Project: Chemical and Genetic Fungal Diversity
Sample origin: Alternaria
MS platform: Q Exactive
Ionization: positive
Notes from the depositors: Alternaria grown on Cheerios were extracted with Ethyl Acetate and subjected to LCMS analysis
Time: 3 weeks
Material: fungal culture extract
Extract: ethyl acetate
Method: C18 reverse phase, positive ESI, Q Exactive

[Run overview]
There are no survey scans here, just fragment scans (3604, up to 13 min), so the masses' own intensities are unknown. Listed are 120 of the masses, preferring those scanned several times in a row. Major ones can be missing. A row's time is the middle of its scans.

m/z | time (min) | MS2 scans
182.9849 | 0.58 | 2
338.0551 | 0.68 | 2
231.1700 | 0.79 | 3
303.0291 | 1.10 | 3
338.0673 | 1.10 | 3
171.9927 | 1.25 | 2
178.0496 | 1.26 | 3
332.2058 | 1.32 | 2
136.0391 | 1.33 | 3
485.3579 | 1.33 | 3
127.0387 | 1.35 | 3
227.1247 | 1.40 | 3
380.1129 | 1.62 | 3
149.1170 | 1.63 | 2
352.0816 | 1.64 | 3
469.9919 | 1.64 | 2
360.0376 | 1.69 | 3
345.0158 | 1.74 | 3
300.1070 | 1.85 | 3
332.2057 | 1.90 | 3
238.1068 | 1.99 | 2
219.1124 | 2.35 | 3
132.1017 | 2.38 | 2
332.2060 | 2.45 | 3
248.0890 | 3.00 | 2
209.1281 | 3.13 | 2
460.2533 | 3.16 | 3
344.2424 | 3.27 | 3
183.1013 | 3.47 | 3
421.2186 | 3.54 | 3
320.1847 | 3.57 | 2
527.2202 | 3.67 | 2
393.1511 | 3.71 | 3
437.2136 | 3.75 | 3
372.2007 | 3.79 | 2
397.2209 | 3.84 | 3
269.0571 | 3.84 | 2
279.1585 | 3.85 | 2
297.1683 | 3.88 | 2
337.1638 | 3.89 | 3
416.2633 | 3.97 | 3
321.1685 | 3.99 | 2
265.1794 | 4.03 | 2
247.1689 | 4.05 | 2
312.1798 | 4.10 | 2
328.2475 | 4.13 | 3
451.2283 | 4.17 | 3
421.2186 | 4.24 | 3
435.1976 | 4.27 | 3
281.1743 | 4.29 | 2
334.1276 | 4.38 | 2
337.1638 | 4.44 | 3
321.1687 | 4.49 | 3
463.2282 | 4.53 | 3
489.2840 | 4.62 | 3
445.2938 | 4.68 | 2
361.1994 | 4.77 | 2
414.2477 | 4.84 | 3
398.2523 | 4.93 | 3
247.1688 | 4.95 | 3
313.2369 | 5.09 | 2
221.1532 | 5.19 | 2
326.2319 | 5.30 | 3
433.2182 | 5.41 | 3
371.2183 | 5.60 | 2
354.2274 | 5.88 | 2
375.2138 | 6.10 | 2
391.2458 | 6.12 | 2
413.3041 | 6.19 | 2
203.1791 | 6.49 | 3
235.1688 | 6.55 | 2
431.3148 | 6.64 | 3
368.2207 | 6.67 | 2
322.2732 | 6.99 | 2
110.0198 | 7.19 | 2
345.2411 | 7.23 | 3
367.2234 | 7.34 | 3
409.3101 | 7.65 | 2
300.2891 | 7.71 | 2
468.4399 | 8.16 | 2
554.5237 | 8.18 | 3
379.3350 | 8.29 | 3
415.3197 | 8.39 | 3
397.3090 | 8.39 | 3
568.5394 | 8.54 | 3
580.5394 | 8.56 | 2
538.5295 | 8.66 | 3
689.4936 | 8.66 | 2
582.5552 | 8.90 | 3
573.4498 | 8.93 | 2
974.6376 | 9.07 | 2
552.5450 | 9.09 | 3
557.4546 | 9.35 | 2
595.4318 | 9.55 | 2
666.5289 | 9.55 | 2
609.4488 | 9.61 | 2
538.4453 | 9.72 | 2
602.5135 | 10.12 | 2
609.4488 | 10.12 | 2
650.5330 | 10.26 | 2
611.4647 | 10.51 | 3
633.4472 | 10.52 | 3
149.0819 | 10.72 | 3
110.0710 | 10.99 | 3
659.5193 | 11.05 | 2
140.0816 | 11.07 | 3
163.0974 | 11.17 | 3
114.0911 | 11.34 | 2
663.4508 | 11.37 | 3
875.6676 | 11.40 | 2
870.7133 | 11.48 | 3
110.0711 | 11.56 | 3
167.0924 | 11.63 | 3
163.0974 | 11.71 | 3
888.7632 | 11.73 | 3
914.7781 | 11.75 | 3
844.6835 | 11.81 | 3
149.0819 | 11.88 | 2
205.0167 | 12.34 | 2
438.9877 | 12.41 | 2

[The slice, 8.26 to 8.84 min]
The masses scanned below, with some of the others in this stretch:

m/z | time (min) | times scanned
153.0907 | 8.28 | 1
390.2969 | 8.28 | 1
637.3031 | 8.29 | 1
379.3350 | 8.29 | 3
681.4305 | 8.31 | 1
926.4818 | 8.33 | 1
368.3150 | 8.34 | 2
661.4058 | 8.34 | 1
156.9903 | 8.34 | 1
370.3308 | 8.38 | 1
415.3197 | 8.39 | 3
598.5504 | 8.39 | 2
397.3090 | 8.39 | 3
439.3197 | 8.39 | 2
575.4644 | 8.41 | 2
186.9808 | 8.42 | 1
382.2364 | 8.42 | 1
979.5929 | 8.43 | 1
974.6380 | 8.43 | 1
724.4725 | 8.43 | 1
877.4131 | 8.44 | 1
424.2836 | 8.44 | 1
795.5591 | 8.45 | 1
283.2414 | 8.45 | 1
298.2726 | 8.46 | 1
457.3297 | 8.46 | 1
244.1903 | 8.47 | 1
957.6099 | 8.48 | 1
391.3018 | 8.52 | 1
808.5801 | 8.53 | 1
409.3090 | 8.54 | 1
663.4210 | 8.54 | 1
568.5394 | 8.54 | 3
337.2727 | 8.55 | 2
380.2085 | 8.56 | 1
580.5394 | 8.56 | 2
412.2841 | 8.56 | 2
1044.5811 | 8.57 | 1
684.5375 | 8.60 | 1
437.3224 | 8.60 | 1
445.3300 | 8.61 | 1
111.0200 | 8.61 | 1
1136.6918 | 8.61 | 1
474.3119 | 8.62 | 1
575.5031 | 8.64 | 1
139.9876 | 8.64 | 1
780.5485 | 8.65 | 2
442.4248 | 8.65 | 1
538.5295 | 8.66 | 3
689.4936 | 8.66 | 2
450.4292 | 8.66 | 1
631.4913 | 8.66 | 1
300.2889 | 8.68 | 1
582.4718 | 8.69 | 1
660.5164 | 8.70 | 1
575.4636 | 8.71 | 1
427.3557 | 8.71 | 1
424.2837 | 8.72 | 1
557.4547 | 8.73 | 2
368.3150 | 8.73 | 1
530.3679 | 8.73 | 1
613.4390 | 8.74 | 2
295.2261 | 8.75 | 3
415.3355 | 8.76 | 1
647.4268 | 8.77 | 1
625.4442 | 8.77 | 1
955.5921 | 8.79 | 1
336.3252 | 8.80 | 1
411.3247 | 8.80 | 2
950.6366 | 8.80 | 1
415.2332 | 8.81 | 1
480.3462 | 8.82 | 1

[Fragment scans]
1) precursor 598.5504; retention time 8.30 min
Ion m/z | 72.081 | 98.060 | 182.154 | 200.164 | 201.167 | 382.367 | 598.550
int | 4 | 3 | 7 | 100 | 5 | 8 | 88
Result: Best ion formula, uncertain: C35H72N3O4+.
Assigned peaks: 598.550 precursor; 382.367 C24H48NO2+; 200.164 C11H22NO2+; 182.154 C11H20NO+

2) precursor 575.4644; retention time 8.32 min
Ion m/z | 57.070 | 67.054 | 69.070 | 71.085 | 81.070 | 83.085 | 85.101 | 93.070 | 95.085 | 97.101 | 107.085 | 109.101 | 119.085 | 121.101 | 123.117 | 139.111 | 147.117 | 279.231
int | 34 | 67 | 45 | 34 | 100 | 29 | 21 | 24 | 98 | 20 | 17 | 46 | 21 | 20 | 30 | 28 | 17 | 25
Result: Best ion formula, uncertain: C36H63O5+.
Assigned peaks: 279.231 C18H31O2+; 139.111 C9H15O+; 123.117 C9H15+; 119.085 C9H11+; 109.101 C8H13+; 107.085 C8H11+; 97.101 C7H13+; 95.085 C7H11+; 93.070 C7H9+; 85.101 C6H13+; 83.085 C6H11+; 81.070 C6H9+; 71.085 C5H11+; 69.070 C5H9+; 67.054 C5H7+; 57.070 C4H9+

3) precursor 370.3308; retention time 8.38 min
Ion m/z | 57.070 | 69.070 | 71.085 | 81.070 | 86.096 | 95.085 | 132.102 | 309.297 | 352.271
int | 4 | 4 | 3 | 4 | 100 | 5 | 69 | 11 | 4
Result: Ion C22H44NO3+, likely [M+H]+ of C22H43NO3; structure open. Likely class: Carboxylic acids and derivatives.
Assigned peaks: 132.102 C6H14NO2+; 95.085 C7H11+; 86.096 C5H12N+

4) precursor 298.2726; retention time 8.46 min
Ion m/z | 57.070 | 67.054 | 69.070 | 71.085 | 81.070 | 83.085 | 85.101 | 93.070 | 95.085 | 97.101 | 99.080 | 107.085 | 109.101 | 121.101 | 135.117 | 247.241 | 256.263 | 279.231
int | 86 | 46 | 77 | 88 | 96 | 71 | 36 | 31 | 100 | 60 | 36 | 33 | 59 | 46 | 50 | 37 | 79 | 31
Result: Level 3: related to FA 18:1 amide, with +O (+15.9949 Da). So [M+H]+ of C18H35NO2. Treat the relationship as a lead only.
Assigned peaks: 256.263 C16H34NO+ (loss of C2H2O); 135.117 C10H15+; 109.101 C8H13+; 107.085 C8H11+; 99.080 C6H11O+; 97.101 C7H13+; 95.085 C7H11+; 93.070 C7H9+; 85.101 C6H13+; 83.085 C6H11+; 81.070 C6H9+; 71.085 C5H11+; 69.070 C5H9+; 67.054 C5H7+; 57.070 C4H9+

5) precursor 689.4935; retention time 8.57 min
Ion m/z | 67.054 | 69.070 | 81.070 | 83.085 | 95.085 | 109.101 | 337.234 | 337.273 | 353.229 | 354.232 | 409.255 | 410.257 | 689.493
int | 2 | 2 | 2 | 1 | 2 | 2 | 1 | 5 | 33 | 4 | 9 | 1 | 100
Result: Best ion formula, uncertain: C39H70NaO8+. Another ion of the same compound would help confirm this.
Assigned peaks: 689.493 precursor; 409.255 C21H38NaO6+; 353.229 C18H34NaO5+; 337.273 C21H37O3+; 109.101 C8H13+; 95.085 C7H11+; 81.070 C6H9+; 69.070 C5H9+; 67.054 C5H7+

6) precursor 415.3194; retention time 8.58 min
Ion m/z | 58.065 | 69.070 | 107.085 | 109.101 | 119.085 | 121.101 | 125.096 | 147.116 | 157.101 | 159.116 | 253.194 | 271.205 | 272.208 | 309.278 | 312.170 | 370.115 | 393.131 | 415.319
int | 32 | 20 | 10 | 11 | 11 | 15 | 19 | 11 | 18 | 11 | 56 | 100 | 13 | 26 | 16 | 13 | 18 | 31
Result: Tentatively diosgenin, CC1CCC2(OC1)OC1CC3C4CC=C5CC(O)CCC5(C)C4CCC3(C)C1C2C (C27H42O3, [M+H]+).
Chance of each structure for C27H42O3 [M+H]+: diosgenin, CC1CCC2(OC1)OC1CC3C4CC=C5CC(O)CCC5(C)C4CCC3(C)C1C2C: 0.51; CC1CCC2(OC1)OC1CC3C4CC(O)C5CC=CCC5(C)C4CCC3(C)C1C2C: 0.05; Pseudodiosgenin, CC1=C(CCC(C)CO)OC2CC3C4CC=C5CC(O)CCC5(C)C4CCC3(C)C12: 0.04; none of these: 0.40
Assigned peaks: 415.319 precursor; 309.278 C20H37O2+; 271.205 C19H27O+; 253.194 C19H25+; 159.116 C12H15+; 157.101 C12H13+; 125.096 C8H13O+; 119.085 C9H11+; 109.101 C8H13+; 107.085 C8H11+; 69.070 C5H9+

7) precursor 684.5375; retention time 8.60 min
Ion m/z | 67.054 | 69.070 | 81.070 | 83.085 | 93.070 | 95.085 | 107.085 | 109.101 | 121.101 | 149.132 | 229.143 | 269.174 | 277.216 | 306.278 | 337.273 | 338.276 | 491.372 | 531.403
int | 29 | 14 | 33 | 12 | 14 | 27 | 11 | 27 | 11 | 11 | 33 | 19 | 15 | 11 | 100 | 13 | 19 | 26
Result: Best ion formula, uncertain: C39H74NO8+. A better scan would help confirm this.
Assigned peaks: 337.273 C21H37O3+; 306.278 C20H36NO+; 277.216 C18H29O2+; 269.174 C15H25O4+; 229.143 C12H21O4+; 149.132 C11H17+; 109.101 C8H13+; 107.085 C8H11+; 95.085 C7H11+; 93.070 C7H9+; 83.085 C6H11+; 81.070 C6H9+; 69.070 C5H9+; 67.054 C5H7+

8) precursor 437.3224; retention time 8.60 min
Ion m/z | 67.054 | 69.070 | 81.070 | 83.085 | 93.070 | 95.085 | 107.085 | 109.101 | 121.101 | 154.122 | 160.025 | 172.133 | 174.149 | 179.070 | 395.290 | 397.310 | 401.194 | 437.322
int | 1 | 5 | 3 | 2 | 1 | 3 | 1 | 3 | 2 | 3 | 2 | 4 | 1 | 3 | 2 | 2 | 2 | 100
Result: Best ion formula, uncertain: C24H46NaO5+.
Assigned peaks: 437.322 precursor; 109.101 C8H13+; 107.085 C8H11+; 95.085 C7H11+; 93.070 C7H9+; 83.085 C6H11+; 81.070 C6H9+; 69.070 C5H9+; 67.054 C5H7+

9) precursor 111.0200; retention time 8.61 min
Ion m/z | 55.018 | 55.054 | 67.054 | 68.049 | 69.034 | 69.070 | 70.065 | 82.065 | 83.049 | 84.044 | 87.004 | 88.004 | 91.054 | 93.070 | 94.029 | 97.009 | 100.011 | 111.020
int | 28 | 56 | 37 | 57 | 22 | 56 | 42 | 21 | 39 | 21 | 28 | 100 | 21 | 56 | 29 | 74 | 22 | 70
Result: Low-mass fragments fit 55.018 C3H3O+. No confident formula. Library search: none.

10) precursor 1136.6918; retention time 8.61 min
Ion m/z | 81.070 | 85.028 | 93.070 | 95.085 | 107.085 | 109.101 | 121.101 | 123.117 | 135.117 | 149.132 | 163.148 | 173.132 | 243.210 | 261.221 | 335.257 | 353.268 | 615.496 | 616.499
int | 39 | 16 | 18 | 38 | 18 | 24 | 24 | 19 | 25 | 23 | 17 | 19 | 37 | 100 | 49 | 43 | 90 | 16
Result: Best ion formula, uncertain: C59H94N9O13+. Another ion of the same compound would help confirm this.
Assigned peaks: 353.268 C21H37O4+; 335.257 C21H35O3+; 261.221 C18H29O+; 243.210 C18H27+; 173.132 C13H17+; 163.148 C12H19+; 149.132 C11H17+; 135.117 C10H15+; 123.117 C9H15+; 109.101 C8H13+; 107.085 C8H11+; 95.085 C7H11+; 93.070 C7H9+; 85.028 C4H5O2+; 81.070 C6H9+

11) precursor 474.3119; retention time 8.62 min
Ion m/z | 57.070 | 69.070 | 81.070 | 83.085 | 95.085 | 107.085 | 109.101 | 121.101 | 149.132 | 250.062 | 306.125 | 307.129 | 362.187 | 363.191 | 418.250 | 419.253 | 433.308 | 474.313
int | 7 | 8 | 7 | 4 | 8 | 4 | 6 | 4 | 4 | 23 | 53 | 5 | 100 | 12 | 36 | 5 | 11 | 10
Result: Best ion formula, uncertain: C28H45NO3P+. Likely class: Benzene and substituted derivatives.
Chance of each structure for C28H44NO3P [M+H]+: CC(C)(C)c1ccc(OP(N)(=O)Oc2ccc(C(C)(C)C)cc2C(C)(C)C)c(C(C)(C)C)c1 (in silico): 0.18; none of these: 0.82
Assigned peaks: 474.313 precursor; 418.250 C24H37NO3P+ (loss of C4H8); 362.187 C20H29NO3P+; 306.125 C16H21NO3P+; 250.062 C12H13NO3P+; 109.101 C8H13+; 107.085 C8H11+; 95.085 C7H11+; 81.070 C6H9+; 69.070 C5H9+; 57.070 C4H9+

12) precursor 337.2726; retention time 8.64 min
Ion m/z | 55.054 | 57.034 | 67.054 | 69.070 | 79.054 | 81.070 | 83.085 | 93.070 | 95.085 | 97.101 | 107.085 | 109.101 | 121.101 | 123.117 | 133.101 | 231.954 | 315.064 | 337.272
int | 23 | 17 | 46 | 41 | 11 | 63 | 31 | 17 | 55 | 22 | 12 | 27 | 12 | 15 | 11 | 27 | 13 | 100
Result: Tentatively the lipid MG 18:2 (C21H38O4, [M+H-H2O]+).
Assigned peaks: 337.272 precursor; 123.117 C9H15+; 109.101 C8H13+; 107.085 C8H11+; 97.101 C7H13+; 95.085 C7H11+; 93.070 C7H9+; 83.085 C6H11+; 81.070 C6H9+; 79.054 C6H7+; 69.070 C5H9+; 67.054 C5H7+; 57.034 C3H5O+; 55.054 C4H7+

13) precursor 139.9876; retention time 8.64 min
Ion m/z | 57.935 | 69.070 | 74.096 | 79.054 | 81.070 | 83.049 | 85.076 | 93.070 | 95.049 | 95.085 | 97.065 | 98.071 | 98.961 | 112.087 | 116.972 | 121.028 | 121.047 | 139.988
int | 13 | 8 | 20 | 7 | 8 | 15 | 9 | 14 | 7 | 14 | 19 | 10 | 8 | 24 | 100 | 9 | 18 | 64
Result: No confident formula. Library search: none.

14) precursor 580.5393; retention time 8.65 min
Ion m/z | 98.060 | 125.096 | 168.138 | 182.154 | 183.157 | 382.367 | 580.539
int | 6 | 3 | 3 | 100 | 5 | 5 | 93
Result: Formula candidates: C35H70N3O3+ 0.88. If right, neutral C35H69N3O3, [M+H]+. If C35H70N3O3+: fragment formulas: 382.367 C24H48NO2+, 182.154 C11H20NO+, 98.060 C5H8NO+. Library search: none.

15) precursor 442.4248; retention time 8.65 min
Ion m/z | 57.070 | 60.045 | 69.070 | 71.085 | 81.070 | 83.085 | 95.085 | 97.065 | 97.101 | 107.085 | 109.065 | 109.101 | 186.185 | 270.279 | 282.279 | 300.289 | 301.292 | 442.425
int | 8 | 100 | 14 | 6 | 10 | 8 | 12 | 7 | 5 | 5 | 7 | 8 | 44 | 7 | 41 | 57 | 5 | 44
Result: Tentatively the lipid Cer 27:0;O2 (C27H55NO3, [M+H]+).
Assigned peaks: 442.425 precursor; 300.289 C18H38NO2+; 282.279 C18H36NO+; 270.279 C17H36NO+; 186.185 C11H24NO+; 109.101 C8H13+; 109.065 C7H9O+; 107.085 C8H11+; 97.101 C7H13+; 97.065 C6H9O+; 95.085 C7H11+; 83.085 C6H11+; 81.070 C6H9+; 71.085 C5H11+; 69.070 C5H9+; 60.045 C2H6NO+; 57.070 C4H9+

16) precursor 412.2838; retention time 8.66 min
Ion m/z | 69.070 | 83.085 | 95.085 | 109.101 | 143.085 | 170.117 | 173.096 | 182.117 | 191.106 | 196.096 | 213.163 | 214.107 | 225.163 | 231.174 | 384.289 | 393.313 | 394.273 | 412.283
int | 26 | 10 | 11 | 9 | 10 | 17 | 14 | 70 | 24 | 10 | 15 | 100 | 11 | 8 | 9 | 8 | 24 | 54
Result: Ion C26H38NO3+, likely [M+H]+ of C26H37NO3; structure open.
Assigned peaks: 412.283 precursor; 394.273 C26H36NO2+ (loss of H2O); 384.289 C25H38NO2+ (loss of CO); 231.174 C16H23O+; 225.163 C17H21+; 213.163 C16H21+; 196.096 C10H14NO3+; 191.106 C12H15O2+; 182.117 C10H16NO2+; 173.096 C12H13O+; 170.117 C9H16NO2+; 143.085 C11H11+; 109.101 C8H13+; 95.085 C7H11+; 83.085 C6H11+; 69.070 C5H9+

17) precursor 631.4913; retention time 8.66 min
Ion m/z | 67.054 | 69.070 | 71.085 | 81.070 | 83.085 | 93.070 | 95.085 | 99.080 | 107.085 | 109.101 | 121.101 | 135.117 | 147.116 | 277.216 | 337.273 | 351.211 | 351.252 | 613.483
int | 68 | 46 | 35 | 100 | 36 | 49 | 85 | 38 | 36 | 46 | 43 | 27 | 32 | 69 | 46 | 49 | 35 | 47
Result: Best ion formula, uncertain: C39H67O6+.
Assigned peaks: 613.483 C39H65O5+ (loss of H2O); 351.252 C21H35O4+; 337.273 C21H37O3+; 277.216 C18H29O2+; 135.117 C10H15+; 109.101 C8H13+; 107.085 C8H11+; 99.080 C6H11O+; 95.085 C7H11+; 93.070 C7H9+; 83.085 C6H11+; 81.070 C6H9+; 71.085 C5H11+; 69.070 C5H9+; 67.054 C5H7+

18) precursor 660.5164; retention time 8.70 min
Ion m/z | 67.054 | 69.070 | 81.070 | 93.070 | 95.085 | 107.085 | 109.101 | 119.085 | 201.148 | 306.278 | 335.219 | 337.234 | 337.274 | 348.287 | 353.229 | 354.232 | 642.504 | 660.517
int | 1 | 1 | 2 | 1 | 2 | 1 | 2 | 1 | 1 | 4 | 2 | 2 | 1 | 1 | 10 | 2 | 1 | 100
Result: Best ion formula, uncertain: C38H71NNaO6+. Another ion of the same compound would help confirm this.
Assigned peaks: 660.517 precursor; 642.504 C38H69NNaO5+ (loss of H2O); 353.229 C18H34NaO5+; 348.287 C20H39NNaO2+; 337.274 C21H37O3+; 337.234 C18H34NaO4+; 335.219 C18H32NaO4+; 306.278 C20H36NO+; 201.148 C11H21O3+; 119.085 C9H11+; 109.101 C8H13+; 107.085 C8H11+; 95.085 C7H11+; 93.070 C7H9+; 81.070 C6H9+; 69.070 C5H9+; 67.054 C5H7+

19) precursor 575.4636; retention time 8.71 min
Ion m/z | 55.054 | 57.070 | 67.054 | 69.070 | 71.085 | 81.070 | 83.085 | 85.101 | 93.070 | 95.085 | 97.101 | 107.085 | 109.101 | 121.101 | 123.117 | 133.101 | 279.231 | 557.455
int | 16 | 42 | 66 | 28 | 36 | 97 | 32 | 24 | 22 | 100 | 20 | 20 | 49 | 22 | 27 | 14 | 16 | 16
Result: Best ion formula, uncertain: C36H63O5+.
Assigned peaks: 557.455 C36H61O4+ (loss of H2O); 279.231 C18H31O2+; 123.117 C9H15+; 109.101 C8H13+; 107.085 C8H11+; 97.101 C7H13+; 95.085 C7H11+; 93.070 C7H9+; 85.101 C6H13+; 83.085 C6H11+; 81.070 C6H9+; 71.085 C5H11+; 69.070 C5H9+; 67.054 C5H7+; 57.070 C4H9+; 55.054 C4H7+

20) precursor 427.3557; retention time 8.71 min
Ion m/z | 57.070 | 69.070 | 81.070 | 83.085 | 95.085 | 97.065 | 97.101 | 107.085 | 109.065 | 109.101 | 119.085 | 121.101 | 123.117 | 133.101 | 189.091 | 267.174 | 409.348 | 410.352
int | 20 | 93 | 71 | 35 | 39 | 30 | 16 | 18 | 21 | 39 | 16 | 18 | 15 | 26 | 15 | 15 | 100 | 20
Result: Ion C29H47O2+, likely [M+H]+ of C29H46O2; structure open. Likely class: Steroids and steroid derivatives.
Assigned peaks: 189.091 C12H13O2+; 123.117 C9H15+; 119.085 C9H11+; 109.101 C8H13+; 109.065 C7H9O+; 107.085 C8H11+; 97.101 C7H13+; 97.065 C6H9O+; 95.085 C7H11+; 83.085 C6H11+; 81.070 C6H9+; 69.070 C5H9+; 57.070 C4H9+

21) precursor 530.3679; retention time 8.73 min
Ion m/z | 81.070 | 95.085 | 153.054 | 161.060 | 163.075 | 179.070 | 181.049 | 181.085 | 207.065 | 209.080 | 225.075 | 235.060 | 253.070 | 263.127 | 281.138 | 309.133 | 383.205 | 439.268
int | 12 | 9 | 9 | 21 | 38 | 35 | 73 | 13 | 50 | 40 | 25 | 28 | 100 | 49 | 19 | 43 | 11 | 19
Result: Ion C28H52NO8+, likely [M+NH4]+ of C28H48O8; structure open.
Assigned peaks: 281.138 C15H21O5+; 263.127 C15H19O4+; 253.070 C12H13O6+; 235.060 C12H11O5+; 225.075 C11H13O5+; 209.080 C11H13O4+; 207.065 C11H11O4+; 181.085 C10H13O3+; 181.049 C9H9O4+; 179.070 C10H11O3+; 163.075 C10H11O2+; 161.060 C10H9O2+; 153.054 C8H9O3+; 95.085 C7H11+; 81.070 C6H9+

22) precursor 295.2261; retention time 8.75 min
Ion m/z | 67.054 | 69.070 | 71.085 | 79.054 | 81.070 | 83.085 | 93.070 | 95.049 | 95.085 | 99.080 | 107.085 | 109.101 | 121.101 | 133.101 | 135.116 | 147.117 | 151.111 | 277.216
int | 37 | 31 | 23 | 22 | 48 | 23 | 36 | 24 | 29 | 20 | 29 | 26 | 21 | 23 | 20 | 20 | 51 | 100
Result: Tentatively the lipid FA 18:3;O (C18H30O3, [M+H]+).
Assigned peaks: 277.216 C18H29O2+ (loss of H2O); 151.111 C10H15O+; 135.116 C10H15+; 109.101 C8H13+; 107.085 C8H11+; 99.080 C6H11O+; 95.085 C7H11+; 95.049 C6H7O+; 93.070 C7H9+; 83.085 C6H11+; 81.070 C6H9+; 79.054 C6H7+; 71.085 C5H11+; 69.070 C5H9+; 67.054 C5H7+

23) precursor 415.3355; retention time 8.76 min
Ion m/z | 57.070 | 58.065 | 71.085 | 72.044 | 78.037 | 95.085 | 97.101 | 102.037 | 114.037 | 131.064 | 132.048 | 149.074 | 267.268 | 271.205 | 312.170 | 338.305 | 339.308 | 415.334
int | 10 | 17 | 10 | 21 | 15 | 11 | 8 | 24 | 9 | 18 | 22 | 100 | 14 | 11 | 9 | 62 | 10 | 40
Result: Best ion formula, uncertain: C23H47N2O2S+.
Chance of each structure for C23H46N2O2S [M+H]+: CCCCCCCCCCCCCCCCCC(=O)NCCC(=O)NCCS (in silico): 0.13; none of these: 0.87
Assigned peaks: 415.334 precursor; 338.305 C21H40NO2+ (loss of C2H7NS); 267.268 C18H35O+; 149.074 C5H13N2OS+; 132.048 C5H10NOS+; 131.064 C5H11N2S+; 114.037 C5H8NS+; 102.037 C4H8NS+; 97.101 C7H13+; 95.085 C7H11+; 78.037 C2H8NS+; 72.044 C3H6NO+; 71.085 C5H11+; 58.065 C3H8N+; 57.070 C4H9+

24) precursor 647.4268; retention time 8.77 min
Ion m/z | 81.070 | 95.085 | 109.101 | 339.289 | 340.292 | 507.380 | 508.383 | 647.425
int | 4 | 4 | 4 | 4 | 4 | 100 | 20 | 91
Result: Best ion formula, uncertain: C39H60NaO6+. Another ion of the same compound would help confirm this.
Assigned peaks: 647.425 precursor; 507.380 C32H52NaO3+; 339.289 C21H39O3+; 81.070 C6H9+

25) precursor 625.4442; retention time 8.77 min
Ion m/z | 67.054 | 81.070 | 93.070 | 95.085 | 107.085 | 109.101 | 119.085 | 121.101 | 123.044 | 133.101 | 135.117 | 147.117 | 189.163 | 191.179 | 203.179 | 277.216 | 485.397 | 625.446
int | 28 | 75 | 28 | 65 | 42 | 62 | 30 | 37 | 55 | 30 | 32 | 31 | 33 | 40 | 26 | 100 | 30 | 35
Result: Best ion formula, uncertain: C39H61O6+.
Assigned peaks: 625.446 precursor; 485.397 C32H53O3+; 277.216 C18H29O2+; 203.179 C15H23+; 191.179 C14H23+; 189.163 C14H21+; 135.117 C10H15+; 123.044 C7H7O2+; 119.085 C9H11+; 109.101 C8H13+; 107.085 C8H11+; 95.085 C7H11+; 93.070 C7H9+; 81.070 C6H9+; 67.054 C5H7+

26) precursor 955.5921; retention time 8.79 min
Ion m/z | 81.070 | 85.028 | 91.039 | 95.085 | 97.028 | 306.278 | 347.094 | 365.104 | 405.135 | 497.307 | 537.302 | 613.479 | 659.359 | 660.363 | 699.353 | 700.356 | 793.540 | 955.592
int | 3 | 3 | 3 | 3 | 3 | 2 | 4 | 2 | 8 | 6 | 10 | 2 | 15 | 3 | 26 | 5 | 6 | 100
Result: Losses from the precursor: C6H10O5 to 793.540. Low-mass fragments fit 97.028 C5H5O2+, 95.085 C7H11+, 91.039 C3H7O3+, 85.028 C4H5O2+, 81.070 C6H9+. No confident formula. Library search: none.

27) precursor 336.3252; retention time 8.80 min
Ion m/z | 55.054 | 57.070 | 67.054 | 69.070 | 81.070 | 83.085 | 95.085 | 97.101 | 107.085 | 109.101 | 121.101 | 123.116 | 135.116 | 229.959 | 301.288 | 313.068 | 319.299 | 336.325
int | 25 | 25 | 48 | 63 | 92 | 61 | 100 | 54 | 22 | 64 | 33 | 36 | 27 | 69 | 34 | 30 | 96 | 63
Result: Tentatively the lipid FA 22:2 amide (C22H41NO, [M+H]+).
Assigned peaks: 336.325 precursor; 319.299 C22H39O+ (loss of NH3); 301.288 C22H37+ (loss of H2O + NH3); 135.116 C10H15+; 123.116 C9H15+; 109.101 C8H13+; 107.085 C8H11+; 97.101 C7H13+; 95.085 C7H11+; 83.085 C6H11+; 81.070 C6H9+; 69.070 C5H9+; 67.054 C5H7+; 57.070 C4H9+; 55.054 C4H7+

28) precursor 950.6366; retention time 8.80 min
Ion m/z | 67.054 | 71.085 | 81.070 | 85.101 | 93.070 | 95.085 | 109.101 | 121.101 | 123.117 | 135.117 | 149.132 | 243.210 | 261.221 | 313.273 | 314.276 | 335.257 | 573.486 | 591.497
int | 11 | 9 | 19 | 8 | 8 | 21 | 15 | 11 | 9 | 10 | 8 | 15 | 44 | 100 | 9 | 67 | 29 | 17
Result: Low-mass fragments fit 149.132 C11H17+, 135.117 C10H15+, 123.117 C9H15+, 109.101 C8H13+, 95.085 C7H11+, 93.070 C7H9+, 85.101 C6H13+, 81.070 C6H9+, 71.085 C5H11+, 67.054 C5H7+. No confident formula. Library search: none.

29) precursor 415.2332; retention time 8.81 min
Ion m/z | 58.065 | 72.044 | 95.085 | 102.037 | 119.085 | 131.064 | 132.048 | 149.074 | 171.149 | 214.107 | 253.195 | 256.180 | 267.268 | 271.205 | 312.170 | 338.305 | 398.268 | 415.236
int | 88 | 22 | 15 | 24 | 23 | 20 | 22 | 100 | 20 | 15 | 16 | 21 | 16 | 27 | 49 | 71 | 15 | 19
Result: Best ion formula, uncertain: C22H31N4O4+.
Assigned peaks: 415.236 precursor; 312.170 C18H22N3O2+; 271.205 C19H27O+; 256.180 C16H22N3+; 253.195 C19H25+; 214.107 C10H16NO4+; 171.149 C9H19N2O+; 119.085 C9H11+; 95.085 C7H11+; 72.044 C3H6NO+; 58.065 C3H8N+

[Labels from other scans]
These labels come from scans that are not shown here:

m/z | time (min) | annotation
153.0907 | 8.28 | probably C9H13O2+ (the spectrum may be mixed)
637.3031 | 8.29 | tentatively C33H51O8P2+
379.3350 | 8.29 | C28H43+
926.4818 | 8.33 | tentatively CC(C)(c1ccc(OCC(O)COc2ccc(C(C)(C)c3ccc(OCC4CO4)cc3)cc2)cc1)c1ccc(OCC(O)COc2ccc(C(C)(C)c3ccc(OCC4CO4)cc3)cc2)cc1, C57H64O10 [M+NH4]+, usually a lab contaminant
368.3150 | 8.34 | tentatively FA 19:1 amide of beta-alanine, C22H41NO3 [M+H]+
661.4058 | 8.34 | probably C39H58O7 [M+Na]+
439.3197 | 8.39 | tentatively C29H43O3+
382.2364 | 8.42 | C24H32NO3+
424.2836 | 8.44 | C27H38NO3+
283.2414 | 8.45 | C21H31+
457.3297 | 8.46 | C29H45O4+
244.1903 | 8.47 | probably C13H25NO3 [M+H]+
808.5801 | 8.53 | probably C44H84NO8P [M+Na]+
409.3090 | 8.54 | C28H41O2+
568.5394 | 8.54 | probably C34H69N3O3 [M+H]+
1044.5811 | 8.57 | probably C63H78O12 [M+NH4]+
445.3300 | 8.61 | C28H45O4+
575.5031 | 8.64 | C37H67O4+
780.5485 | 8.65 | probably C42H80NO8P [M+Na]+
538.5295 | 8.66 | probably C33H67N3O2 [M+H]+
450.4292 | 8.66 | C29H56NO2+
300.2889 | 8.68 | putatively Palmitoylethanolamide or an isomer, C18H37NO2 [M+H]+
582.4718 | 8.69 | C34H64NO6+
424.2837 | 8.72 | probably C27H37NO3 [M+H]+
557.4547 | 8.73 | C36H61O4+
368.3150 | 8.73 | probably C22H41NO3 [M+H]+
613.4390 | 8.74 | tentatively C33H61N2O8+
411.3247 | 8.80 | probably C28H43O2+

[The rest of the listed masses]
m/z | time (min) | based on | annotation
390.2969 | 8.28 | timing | probably [M+Na]+ of the molecule that gives 368.3150 (tentatively FA 19:1 amide of beta-alanine)
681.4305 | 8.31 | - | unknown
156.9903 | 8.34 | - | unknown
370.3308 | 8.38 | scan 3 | probably C22H43NO3 [M+H]+
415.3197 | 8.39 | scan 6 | tentatively diosgenin, C27H42O3 [M+H]+
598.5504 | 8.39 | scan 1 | tentatively C35H72N3O4+
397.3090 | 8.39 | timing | probably [M+H-H2O]+ of the molecule that gives 415.3197 (tentatively diosgenin)
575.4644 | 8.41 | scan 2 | tentatively C36H63O5+
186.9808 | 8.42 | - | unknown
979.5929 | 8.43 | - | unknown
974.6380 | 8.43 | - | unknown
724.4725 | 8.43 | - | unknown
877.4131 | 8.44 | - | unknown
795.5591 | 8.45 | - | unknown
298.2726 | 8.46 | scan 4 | probably C18H35NO2 [M+H]+
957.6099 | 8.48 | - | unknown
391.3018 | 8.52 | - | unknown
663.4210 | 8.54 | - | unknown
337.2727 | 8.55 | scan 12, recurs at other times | tentatively MG 18:2, C21H38O4 [M+H-H2O]+ (perhaps background, or a peak's tail)
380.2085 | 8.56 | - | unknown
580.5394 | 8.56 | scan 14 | unknown
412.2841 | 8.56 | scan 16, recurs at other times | probably C26H37NO3 [M+H]+ (perhaps background, or a peak's tail)
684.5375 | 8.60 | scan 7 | tentatively C39H74NO8+
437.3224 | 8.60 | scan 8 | tentatively C24H46NaO5+
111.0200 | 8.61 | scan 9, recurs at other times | unknown (perhaps background, or a peak's tail)
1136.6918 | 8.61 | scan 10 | tentatively C59H94N9O13+
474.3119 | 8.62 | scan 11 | tentatively C28H45NO3P+
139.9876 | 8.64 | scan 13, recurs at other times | unknown (perhaps background, or a peak's tail)
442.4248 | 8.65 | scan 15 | tentatively Cer 27:0;O2, C27H55NO3 [M+H]+
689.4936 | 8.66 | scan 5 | tentatively C39H70NaO8+
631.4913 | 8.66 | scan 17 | tentatively C39H67O6+
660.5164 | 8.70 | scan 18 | tentatively C38H71NNaO6+
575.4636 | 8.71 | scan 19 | tentatively C36H63O5+
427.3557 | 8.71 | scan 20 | probably C29H46O2 [M+H]+
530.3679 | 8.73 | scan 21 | probably C28H48O8 [M+NH4]+
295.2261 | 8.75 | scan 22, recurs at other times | tentatively FA 18:3;O, C18H30O3 [M+H]+ (perhaps background, or a peak's tail)
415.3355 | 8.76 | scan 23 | tentatively C23H47N2O2S+
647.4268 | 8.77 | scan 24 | tentatively C39H60NaO6+
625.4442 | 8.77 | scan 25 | tentatively C39H61O6+
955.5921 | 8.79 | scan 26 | unknown
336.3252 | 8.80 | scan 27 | tentatively FA 22:2 amide, C22H41NO [M+H]+, usually a lab contaminant
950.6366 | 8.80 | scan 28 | unknown
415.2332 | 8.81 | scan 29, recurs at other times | tentatively C22H31N4O4+ (perhaps background, or a peak's tail)
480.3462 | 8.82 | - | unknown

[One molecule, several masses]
- At 8.34 min, 2 masses probably come from one molecule, tentatively FA 19:1 amide of beta-alanine (C22H41NO3): 368.3150 [M+H]+ and 390.2969 [M+Na]+.
- At 8.39 min, 2 masses probably come from one molecule, tentatively diosgenin (C27H42O3): 415.3197 [M+H]+ and 397.3090 [M+H-H2O]+.